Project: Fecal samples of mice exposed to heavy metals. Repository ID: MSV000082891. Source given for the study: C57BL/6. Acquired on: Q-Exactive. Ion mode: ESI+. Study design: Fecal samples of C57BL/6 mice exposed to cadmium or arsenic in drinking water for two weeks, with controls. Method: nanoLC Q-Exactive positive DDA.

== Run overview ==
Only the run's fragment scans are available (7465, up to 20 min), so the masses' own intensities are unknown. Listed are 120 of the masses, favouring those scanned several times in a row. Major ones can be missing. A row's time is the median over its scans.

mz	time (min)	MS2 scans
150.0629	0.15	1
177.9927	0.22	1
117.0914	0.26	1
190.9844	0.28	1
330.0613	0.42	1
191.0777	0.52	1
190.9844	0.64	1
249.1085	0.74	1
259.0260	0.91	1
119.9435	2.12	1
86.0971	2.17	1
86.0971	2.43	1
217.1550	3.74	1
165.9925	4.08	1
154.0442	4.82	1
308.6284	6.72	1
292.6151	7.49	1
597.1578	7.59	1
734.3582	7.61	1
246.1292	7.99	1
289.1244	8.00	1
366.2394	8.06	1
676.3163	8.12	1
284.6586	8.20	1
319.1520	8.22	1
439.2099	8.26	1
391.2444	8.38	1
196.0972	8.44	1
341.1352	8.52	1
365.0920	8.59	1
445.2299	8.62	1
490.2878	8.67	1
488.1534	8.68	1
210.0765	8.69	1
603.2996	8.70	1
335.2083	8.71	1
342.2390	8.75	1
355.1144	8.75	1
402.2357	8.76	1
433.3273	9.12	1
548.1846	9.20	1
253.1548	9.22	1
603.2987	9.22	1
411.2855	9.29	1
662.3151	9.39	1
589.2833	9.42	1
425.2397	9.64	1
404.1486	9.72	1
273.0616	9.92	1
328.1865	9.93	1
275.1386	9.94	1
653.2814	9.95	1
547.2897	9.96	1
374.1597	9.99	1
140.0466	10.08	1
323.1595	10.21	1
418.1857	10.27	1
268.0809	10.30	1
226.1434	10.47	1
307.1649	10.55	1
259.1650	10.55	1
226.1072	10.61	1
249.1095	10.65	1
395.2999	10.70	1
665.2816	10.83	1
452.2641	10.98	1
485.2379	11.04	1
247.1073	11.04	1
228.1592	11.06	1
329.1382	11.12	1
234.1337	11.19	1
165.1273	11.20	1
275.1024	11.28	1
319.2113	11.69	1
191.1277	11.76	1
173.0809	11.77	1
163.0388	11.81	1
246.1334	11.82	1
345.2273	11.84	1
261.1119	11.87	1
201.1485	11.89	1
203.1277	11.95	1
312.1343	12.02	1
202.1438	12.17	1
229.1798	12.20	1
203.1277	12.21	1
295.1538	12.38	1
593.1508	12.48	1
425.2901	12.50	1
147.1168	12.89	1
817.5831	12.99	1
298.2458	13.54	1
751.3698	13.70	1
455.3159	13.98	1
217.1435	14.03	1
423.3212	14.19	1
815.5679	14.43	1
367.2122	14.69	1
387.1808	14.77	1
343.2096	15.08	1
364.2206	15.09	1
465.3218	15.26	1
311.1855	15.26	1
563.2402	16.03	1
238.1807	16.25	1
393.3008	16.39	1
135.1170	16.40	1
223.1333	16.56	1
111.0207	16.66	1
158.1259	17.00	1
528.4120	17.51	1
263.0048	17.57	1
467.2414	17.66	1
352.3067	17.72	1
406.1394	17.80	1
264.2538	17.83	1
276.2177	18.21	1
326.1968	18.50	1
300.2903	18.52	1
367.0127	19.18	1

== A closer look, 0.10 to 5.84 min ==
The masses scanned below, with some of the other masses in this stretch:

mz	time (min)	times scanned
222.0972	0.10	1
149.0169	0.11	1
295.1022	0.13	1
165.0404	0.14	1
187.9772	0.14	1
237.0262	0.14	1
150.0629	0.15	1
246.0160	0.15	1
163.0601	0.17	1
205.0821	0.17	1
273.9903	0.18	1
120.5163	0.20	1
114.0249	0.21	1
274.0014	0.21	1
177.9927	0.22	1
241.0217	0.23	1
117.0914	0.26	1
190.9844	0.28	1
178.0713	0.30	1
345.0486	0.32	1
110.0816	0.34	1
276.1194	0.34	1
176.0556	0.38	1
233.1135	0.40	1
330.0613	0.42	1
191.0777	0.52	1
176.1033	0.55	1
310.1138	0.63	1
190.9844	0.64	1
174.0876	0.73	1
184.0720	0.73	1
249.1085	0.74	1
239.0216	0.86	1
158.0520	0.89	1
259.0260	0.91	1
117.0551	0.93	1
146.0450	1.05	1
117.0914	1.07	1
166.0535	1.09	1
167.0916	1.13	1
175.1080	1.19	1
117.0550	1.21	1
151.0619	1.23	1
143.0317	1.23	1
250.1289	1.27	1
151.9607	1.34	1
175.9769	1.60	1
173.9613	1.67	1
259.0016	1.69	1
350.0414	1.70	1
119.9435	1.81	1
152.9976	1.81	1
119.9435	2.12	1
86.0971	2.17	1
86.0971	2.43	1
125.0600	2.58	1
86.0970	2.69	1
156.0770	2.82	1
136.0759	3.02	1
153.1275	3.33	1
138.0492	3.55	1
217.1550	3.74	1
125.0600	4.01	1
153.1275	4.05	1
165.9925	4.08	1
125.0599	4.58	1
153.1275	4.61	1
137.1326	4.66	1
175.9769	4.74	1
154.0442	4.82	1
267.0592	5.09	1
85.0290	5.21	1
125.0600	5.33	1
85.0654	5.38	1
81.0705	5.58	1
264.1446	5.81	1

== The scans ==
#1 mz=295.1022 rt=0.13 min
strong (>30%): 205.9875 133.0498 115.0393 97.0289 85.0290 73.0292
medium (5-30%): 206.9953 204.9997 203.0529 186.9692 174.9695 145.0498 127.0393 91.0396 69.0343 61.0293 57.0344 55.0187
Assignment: Ion formula C11H19O9+; adduct and structure open. Estimated probability 0.99.
Peak formulas, by exact mass: 145.0498 C6H9O4+; 133.0498 C5H9O4+; 127.0393 C6H7O3+; 115.0393 C5H7O3+; 97.0289 C5H5O2+; 91.0396 C3H7O3+; 85.0290 C4H5O2+; 73.0292 C3H5O2+; 69.0343 C4H5O+; 61.0293 C2H5O2+; 57.0344 C3H5O+; 55.0187 C3H3O+

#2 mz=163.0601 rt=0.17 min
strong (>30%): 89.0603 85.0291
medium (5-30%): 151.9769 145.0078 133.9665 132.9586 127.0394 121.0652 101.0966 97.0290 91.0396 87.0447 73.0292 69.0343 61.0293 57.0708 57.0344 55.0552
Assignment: Ion formula C6H11O5+; adduct and structure open. Estimated probability 1.00.
Peak formulas, by exact mass: 127.0394 C6H7O3+ (2 H2O lost); 97.0290 C5H5O2+; 91.0396 C3H7O3+ (C3H4O2 lost); 89.0603 C4H9O2+ (C2H2O3 lost); 87.0447 C4H7O2+ (C2H4O3 lost); 85.0291 C4H5O2+ (C2H6O3 lost); 73.0292 C3H5O2+ (C3H6O3 lost); 69.0343 C4H5O+ (C2H6O4 lost); 61.0293 C2H5O2+; 57.0708 C4H9+; 57.0344 C3H5O+; 55.0552 C4H7+

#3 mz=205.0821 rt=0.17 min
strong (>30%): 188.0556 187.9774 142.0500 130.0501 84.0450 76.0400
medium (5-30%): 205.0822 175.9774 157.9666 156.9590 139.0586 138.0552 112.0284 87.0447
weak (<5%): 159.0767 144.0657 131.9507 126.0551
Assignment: Ion C7H13N2O5+, likely [M+H]+ of C7H12N2O5; structure open. Estimated probability 0.99. Likely class: Carboxylic acids and derivatives.
Peak formulas, by exact mass: 205.0822 precursor; 188.0556 C7H10NO5+ (NH3 lost); 159.0767 C6H11N2O3+ (CH2O2 lost); 142.0500 C6H8NO3+ (CH5NO2 lost); 130.0501 C5H8NO3+ (C2H5NO2 lost); 126.0551 C6H8NO2+ (CH5NO3 lost); 87.0447 C4H7O2+; 84.0450 C4H6NO+; 76.0400 C2H6NO2+
Possible structures for C7H12N2O5 [M+H]+ (probability): 0.20 Glutamylglycine, NC(CCC(=O)NCC(=O)O)C(=O)O; 0.80 other

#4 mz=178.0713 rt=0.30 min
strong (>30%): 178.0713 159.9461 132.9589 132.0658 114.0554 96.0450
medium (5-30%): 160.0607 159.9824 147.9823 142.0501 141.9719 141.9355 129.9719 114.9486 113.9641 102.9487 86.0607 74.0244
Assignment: Ion C6H12NO5+, likely [M+H]+ of C6H11NO5; structure open. Estimated probability 0.97. Likely class: Carboxylic acids and derivatives.
Peak formulas, by exact mass: 178.0713 precursor; 160.0607 C6H10NO4+ (H2O lost); 142.0501 C6H8NO3+ (2 H2O lost); 132.0658 C5H10NO3+ (CH2O2 lost); 114.0554 C5H8NO2+ (CH2O2 + H2O lost); 96.0450 C5H6NO+; 86.0607 C4H8NO+ (C2H4O4 lost); 74.0244 C2H4NO2+

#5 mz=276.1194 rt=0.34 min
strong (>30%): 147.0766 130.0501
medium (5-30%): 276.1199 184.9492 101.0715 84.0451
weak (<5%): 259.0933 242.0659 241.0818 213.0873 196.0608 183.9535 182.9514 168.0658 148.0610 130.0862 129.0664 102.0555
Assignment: Ion formula C10H18N3O6+; adduct and structure open. Estimated probability 1.00. Likely class: Carboxylic acids and derivatives.
Peak formulas, by exact mass: 276.1199 precursor; 213.0873 C9H13N2O4+ (CH5NO2 lost); 147.0766 C5H11N2O3+; 130.0501 C5H8NO3+; 102.0555 C4H8NO2+; 101.0715 C4H9N2O+; 84.0451 C4H6NO+

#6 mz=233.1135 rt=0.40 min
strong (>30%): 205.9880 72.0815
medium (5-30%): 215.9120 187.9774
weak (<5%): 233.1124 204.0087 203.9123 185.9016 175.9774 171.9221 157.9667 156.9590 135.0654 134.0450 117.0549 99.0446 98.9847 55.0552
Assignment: Ion C9H17N2O5+, likely [M+H]+ of C9H16N2O5; structure open. Estimated probability 0.98. Likely class: Carboxylic acids and derivatives.
Peak formulas, by exact mass: 233.1124 precursor; 99.0446 C5H7O2+; 72.0815 C4H10N+
Possible structures for C9H16N2O5 [M+H]+ (probability): 0.43 H-val-asp-oh, CC(C)C(N)C(=O)NC(CC(=O)O)C(=O)O; 0.57 other

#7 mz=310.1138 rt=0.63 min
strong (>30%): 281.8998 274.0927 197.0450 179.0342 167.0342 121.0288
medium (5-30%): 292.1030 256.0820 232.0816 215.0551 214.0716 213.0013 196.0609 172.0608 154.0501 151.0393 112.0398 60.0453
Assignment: [M+H]+ of N-acetylneuraminate (C11H19NO9); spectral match. CC(O)=NC1C(O)CC(O)(C(=O)O)OC1C(O)C(O)CO Regioisomers cannot be ruled out by MS2. (Organic oxygen compounds > Organooxygen compounds).
Peak formulas, by exact mass: 292.1030 C11H18NO8+ (H2O lost); 274.0927 C11H16NO7+ (2 H2O lost); 256.0820 C11H14NO6+ (3 H2O lost); 232.0816 C9H14NO6+ (C2H6O3 lost); 215.0551 C9H11O6+; 214.0716 C9H12NO5+; 197.0450 C9H9O5+; 196.0609 C9H10NO4+; 179.0342 C9H7O4+; 172.0608 C7H10NO4+; 167.0342 C8H7O4+; 154.0501 C7H8NO3+; 151.0393 C8H7O3+; 121.0288 C7H5O2+; 112.0398 C5H6NO2+; 60.0453 C2H6NO+

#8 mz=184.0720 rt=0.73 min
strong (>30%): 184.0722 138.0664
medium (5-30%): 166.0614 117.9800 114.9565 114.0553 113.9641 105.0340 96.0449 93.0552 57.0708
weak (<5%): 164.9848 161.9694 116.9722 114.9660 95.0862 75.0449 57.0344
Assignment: Ion C7H10N3O3+, likely [M+H]+ of C7H9N3O3; structure open. Estimated probability 0.98. Likely class: Diazines.
Peak formulas, by exact mass: 184.0722 precursor; 166.0614 C7H8N3O2+ (H2O lost); 138.0664 C6H8N3O+ (CH2O2 lost); 114.0553 C5H8NO2+ (C2H2N2O lost); 96.0449 C5H6NO+ (C2H4N2O2 lost); 75.0449 C3H7O2+; 57.0708 C4H9+; 57.0344 C3H5O+
Possible structures for C7H9N3O3 [M+H]+ (probability): 0.43 Cc1nc(N)[nH]c(=O)c1CC(=O)O; 0.57 other

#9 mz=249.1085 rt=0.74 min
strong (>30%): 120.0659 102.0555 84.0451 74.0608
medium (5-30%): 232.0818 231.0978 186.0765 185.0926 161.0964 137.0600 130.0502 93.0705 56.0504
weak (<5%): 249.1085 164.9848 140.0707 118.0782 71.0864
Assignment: Ion C9H17N2O6+, likely [M+H]+ of C9H16N2O6; structure open. Estimated probability 1.00. Likely class: Carboxylic acids and derivatives.
Peak formulas, by exact mass: 249.1085 precursor; 232.0818 C9H14NO6+ (NH3 lost); 231.0978 C9H15N2O5+ (H2O lost); 186.0765 C8H12NO4+ (CH5NO2 lost); 185.0926 C8H13N2O3+ (CH2O2 + H2O lost); 140.0707 C7H10NO2+; 137.0600 C8H9O2+; 130.0502 C5H8NO3+; 120.0659 C4H10NO3+; 102.0555 C4H8NO2+; 93.0705 C7H9+; 84.0451 C4H6NO+; 74.0608 C3H8NO+; 56.0504 C3H6N+
Possible structures for C9H16N2O6 [M+H]+ (probability): 0.43 gamma-glutamylthreonine, CC(O)C(NC(=O)CCC(N)C(=O)O)C(=O)O; 0.57 other

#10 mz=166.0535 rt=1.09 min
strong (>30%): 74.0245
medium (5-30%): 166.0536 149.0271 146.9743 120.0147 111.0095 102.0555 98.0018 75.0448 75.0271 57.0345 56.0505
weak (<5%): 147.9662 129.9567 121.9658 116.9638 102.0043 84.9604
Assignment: Ion C5H12NO3S+, likely [M+H]+ of C5H11NO3S; structure open. Estimated probability 0.99.
Peak formulas, by exact mass: 166.0536 precursor; 149.0271 C5H9O3S+ (NH3 lost); 102.0555 C4H8NO2+ (CH4OS lost); 75.0448 C3H7O2+ (C2H5NOS lost); 74.0245 C2H4NO2+ (C3H8OS lost); 57.0345 C3H5O+; 56.0505 C3H6N+
Possible structures for C5H11NO3S [M+H]+ (probability): 0.46 Methionine sulfoxide, C[S+]([O-])CCC(N)C(=O)O; 0.54 other

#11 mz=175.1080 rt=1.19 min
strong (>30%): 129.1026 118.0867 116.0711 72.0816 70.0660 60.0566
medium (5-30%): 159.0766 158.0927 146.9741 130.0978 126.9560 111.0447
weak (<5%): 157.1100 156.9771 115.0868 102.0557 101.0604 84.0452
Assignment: Formula C7H14N2O3, ion [M+H]+. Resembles Gly-Val (CC(C)C(NC(=O)CN)C(=O)O) but not peak for peak; possibly an isomer. Belongs to Carboxylic acids and derivatives.
Peak formulas, by exact mass: 159.0766 C6H11N2O3+ (CH4 lost); 129.1026 C6H13N2O+ (CH2O2 lost); 118.0867 C5H12NO2+ (C2H3NO lost); 116.0711 C5H10NO2+ (C2H5NO lost); 115.0868 C5H11N2O+ (C2H4O2 lost); 84.0452 C4H6NO+ (C3H9NO2 lost); 72.0816 C4H10N+; 70.0660 C4H8N+

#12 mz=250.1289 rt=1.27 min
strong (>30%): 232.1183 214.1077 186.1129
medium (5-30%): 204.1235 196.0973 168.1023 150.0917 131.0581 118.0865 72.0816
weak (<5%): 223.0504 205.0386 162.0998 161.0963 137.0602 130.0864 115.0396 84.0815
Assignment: Ion C10H20NO6+, likely [M+H]+ of C10H19NO6; structure open. Estimated probability 0.98. Likely class: Carboxylic acids and derivatives.
Peak formulas, by exact mass: 232.1183 C10H18NO5+ (H2O lost); 214.1077 C10H16NO4+ (2 H2O lost); 204.1235 C9H18NO4+ (CH2O2 lost); 196.0973 C10H14NO3+ (3 H2O lost); 186.1129 C9H16NO3+ (CH2O2 + H2O lost); 168.1023 C9H14NO2+; 150.0917 C9H12NO+; 118.0865 C5H12NO2+; 84.0815 C5H10N+; 72.0816 C4H10N+
Possible structures for C10H19NO6 [M+H]+ (probability): 0.14 CC(C)C(NCC1(O)OCC(O)C1O)C(=O)O (in silico); 0.13 CC(C)C(NCC(=O)C(O)C(O)CO)C(=O)O; 0.04 O=C(O)CCCCNCC1(O)OCC(O)C1O; 0.69 other

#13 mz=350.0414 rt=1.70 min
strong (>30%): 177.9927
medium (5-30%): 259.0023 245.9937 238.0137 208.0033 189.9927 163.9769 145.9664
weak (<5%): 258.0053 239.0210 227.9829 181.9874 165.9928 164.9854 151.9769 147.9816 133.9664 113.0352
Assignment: Reads as iron adduct ion (FeC10H18N2O8+). Estimated probability 0.81.

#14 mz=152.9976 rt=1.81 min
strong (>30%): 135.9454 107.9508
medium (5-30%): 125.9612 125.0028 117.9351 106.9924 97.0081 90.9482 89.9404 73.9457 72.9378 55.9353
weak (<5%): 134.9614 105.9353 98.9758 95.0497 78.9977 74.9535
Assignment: Reads as inorganic or metal-containing ion. Estimated probability 0.80.

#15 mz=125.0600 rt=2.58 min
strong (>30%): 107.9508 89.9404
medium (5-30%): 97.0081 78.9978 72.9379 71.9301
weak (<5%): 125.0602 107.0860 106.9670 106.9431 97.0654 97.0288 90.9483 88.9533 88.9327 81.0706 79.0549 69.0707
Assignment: Ion formula C7H9O2+; adduct and structure open. This ion alone may not settle the call. Much of the strong signal is not assigned to this ion.

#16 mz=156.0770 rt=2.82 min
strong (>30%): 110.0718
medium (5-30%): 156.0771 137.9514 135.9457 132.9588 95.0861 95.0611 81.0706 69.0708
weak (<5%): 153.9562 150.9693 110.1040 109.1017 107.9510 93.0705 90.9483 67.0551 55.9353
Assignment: Ion C6H10N3O2+, likely [M+H]+ of C6H9N3O2; structure open. Estimated probability 0.91.
Peak formulas, by exact mass: 156.0771 precursor; 110.0718 C5H8N3+ (CH2O2 lost); 95.0611 C5H7N2+ (CH3NO2 lost); 69.0708 C5H9+ (CHN3O2 lost); 67.0551 C5H7+ (CH3N3O2 lost)
Possible structures for C6H9N3O2 [M+H]+ (probability): 0.35 histidine, NC(Cc1c[nH]cn1)C(=O)O; 0.05 Cc1ncc(N)n1CC(=O)O (in silico); 0.04 3-Imidazolyl-alanine, NC(Cc1ncc[nH]1)C(=O)O; 0.56 other

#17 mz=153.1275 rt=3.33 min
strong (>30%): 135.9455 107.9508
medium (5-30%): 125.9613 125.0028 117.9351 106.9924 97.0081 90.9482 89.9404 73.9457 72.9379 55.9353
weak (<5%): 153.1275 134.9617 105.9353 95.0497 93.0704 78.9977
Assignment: Best ion formula, uncertain: C10H17O+. This spectrum alone may not be enough to confirm it. Much of the strong signal is not assigned to this ion.

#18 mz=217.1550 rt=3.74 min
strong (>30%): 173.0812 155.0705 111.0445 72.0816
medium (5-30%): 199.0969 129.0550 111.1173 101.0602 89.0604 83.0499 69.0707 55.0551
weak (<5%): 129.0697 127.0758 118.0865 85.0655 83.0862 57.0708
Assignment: Ion C10H21N2O3+, likely [M+H]+ of C10H20N2O3; structure open.

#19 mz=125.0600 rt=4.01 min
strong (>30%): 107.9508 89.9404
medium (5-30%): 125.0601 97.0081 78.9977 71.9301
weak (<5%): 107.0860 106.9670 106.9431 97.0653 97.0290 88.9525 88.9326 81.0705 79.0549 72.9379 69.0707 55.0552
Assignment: Ion formula C7H9O2+; adduct and structure open. This ion alone may not settle the call. Much of the strong signal is not assigned to this ion.

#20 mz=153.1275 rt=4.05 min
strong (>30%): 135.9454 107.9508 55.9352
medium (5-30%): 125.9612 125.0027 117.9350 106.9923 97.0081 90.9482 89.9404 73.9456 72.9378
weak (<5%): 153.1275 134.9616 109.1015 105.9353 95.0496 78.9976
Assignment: Best ion formula, uncertain: C10H17O+. This spectrum alone may not be enough to confirm it. Much of the strong signal is not assigned to this ion.

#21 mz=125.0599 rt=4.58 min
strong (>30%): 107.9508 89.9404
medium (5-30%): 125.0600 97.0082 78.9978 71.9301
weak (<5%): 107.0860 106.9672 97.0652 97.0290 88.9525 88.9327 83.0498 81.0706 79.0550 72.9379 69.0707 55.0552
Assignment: Ion formula C7H9O2+; adduct and structure open. This ion alone may not settle the call. Much of the strong signal is not assigned to this ion.

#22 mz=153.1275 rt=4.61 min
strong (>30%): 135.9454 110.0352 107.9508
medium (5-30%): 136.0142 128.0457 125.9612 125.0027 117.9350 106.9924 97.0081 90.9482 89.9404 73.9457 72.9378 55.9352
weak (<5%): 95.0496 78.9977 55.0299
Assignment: Best ion formula, uncertain: C10H17O+. This spectrum alone may not be enough to confirm it.

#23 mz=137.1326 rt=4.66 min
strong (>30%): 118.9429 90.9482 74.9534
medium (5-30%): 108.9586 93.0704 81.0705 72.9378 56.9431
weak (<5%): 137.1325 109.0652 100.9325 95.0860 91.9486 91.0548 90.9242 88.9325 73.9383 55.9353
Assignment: Best ion formula, uncertain: C10H17+. This spectrum alone may not be enough to confirm it. Much of the strong signal is not assigned to this ion.

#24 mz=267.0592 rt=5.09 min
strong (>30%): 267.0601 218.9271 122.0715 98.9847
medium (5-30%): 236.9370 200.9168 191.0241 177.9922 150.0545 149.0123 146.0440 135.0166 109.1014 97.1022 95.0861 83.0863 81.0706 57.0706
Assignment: Losses from the precursor: C5H8O4 to 135.0166. Small ions: 57.0706 C4H9+. Formula: undetermined. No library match.

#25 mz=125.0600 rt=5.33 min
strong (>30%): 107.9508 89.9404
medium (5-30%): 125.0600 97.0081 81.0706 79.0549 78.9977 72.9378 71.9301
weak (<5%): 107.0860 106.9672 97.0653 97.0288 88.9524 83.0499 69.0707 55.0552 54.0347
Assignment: Ion formula C7H9O2+; adduct and structure open. This ion alone may not settle the call. Much of the strong signal is not assigned to this ion.

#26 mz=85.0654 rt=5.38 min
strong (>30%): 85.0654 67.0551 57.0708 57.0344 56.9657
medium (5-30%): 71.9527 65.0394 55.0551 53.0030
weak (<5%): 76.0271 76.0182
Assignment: Ion C5H9O+, likely [M+H]+ of C5H8O; structure open. Estimated probability 0.98.
Peak formulas, by exact mass: 85.0654 precursor; 67.0551 C5H7+ (H2O lost); 57.0708 C4H9+ (CO lost); 57.0344 C3H5O+ (C2H4 lost); 55.0551 C4H7+ (CH2O lost)
Possible structures for C5H8O [M+H]+ (probability): 0.25 Cyclopentanone, O=C1CCCC1; 0.75 other

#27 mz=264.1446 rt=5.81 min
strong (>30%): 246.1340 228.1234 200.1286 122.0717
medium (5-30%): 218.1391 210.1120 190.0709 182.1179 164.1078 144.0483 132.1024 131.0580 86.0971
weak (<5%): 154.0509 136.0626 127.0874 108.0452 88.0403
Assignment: Ion C11H22NO6+, likely [M+H]+ of C11H21NO6; structure open. Estimated probability 0.97. Likely class: Carboxylic acids and derivatives.
Peak formulas, by exact mass: 246.1340 C11H20NO5+ (H2O lost); 228.1234 C11H18NO4+ (2 H2O lost); 218.1391 C10H20NO4+ (CH2O2 lost); 200.1286 C10H18NO3+ (CH2O2 + H2O lost); 190.0709 C7H12NO5+ (C4H10O lost); 182.1179 C10H16NO2+; 164.1078 C10H14NO+; 132.1024 C6H14NO2+; 86.0971 C5H12N+
Possible structures for C11H21NO6 [M+H]+ (probability): 0.11 CC(C)CC(NCC(=O)C(O)C(O)CO)C(=O)O; 0.06 CC(C)CC(NCC1(O)OCC(O)C1O)C(=O)O (in silico); 0.83 other

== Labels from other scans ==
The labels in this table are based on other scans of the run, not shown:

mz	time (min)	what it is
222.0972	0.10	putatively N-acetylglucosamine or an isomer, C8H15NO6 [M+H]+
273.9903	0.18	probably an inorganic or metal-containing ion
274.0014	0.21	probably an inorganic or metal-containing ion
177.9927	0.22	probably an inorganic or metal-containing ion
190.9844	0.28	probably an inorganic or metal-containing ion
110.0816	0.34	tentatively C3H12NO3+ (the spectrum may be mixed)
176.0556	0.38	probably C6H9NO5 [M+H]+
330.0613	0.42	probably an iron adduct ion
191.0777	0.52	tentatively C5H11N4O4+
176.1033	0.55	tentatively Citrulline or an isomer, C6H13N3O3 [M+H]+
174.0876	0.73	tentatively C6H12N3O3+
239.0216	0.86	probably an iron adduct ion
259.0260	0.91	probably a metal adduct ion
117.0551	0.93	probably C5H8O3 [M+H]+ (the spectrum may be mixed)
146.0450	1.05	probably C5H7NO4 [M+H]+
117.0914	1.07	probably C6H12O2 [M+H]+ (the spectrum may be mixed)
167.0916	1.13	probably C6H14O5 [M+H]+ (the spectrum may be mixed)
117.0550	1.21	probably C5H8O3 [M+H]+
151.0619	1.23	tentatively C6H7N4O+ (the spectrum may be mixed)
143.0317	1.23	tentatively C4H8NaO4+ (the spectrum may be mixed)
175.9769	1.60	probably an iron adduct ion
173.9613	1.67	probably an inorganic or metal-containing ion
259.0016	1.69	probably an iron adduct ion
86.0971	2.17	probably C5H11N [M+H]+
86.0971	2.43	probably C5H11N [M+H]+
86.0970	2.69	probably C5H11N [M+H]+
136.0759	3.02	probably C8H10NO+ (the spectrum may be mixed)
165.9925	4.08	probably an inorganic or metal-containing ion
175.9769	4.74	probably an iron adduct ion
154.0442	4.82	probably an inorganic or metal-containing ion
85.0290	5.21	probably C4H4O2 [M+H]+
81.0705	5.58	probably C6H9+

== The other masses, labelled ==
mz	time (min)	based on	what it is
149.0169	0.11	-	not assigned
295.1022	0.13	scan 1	C11H19O9+
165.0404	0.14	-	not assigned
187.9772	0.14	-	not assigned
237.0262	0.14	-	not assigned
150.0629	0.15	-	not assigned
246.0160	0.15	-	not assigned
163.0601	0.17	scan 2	C6H11O5+
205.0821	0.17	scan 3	probably C7H12N2O5 [M+H]+
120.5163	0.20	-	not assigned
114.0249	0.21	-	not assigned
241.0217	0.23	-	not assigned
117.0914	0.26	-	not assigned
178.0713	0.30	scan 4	probably C6H11NO5 [M+H]+
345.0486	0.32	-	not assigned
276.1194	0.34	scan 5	C10H18N3O6+
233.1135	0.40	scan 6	probably C9H16N2O5 [M+H]+
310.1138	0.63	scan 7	putatively N-acetylneuraminate, C11H19NO9 [M+H]+
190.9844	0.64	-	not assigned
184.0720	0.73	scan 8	probably C7H9N3O3 [M+H]+
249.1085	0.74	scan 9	probably C9H16N2O6 [M+H]+
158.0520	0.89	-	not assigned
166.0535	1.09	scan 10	probably C5H11NO3S [M+H]+
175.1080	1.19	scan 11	tentatively Gly-Val or an isomer, C7H14N2O3 [M+H]+
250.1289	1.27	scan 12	probably C10H19NO6 [M+H]+
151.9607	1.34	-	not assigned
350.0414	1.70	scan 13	probably an iron adduct ion
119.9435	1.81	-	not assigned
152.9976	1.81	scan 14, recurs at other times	probably an inorganic or metal-containing ion (perhaps background, or a peak's tail)
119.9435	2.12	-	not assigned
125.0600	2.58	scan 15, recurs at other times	probably C7H9O2+ (the spectrum may be mixed) (perhaps background, or a peak's tail)
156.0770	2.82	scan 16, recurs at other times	probably C6H9N3O2 [M+H]+ (perhaps background, or a peak's tail)
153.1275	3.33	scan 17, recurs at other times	tentatively C10H17O+ (the spectrum may be mixed) (perhaps background, or a peak's tail)
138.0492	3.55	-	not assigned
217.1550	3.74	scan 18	probably C10H20N2O3 [M+H]+
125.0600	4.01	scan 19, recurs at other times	probably C7H9O2+ (the spectrum may be mixed) (perhaps background, or a peak's tail)
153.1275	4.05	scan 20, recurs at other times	tentatively C10H17O+ (the spectrum may be mixed) (perhaps background, or a peak's tail)
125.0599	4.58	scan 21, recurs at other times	probably C7H9O2+ (the spectrum may be mixed) (perhaps background, or a peak's tail)
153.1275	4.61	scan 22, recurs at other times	tentatively C10H17O+ (perhaps background, or a peak's tail)
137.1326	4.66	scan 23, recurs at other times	tentatively C10H17+ (the spectrum may be mixed) (perhaps background, or a peak's tail)
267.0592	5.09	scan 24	not assigned
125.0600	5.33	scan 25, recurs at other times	probably C7H9O2+ (the spectrum may be mixed) (perhaps background, or a peak's tail)
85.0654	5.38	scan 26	probably C5H8O [M+H]+
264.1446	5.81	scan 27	probably C11H21NO6 [M+H]+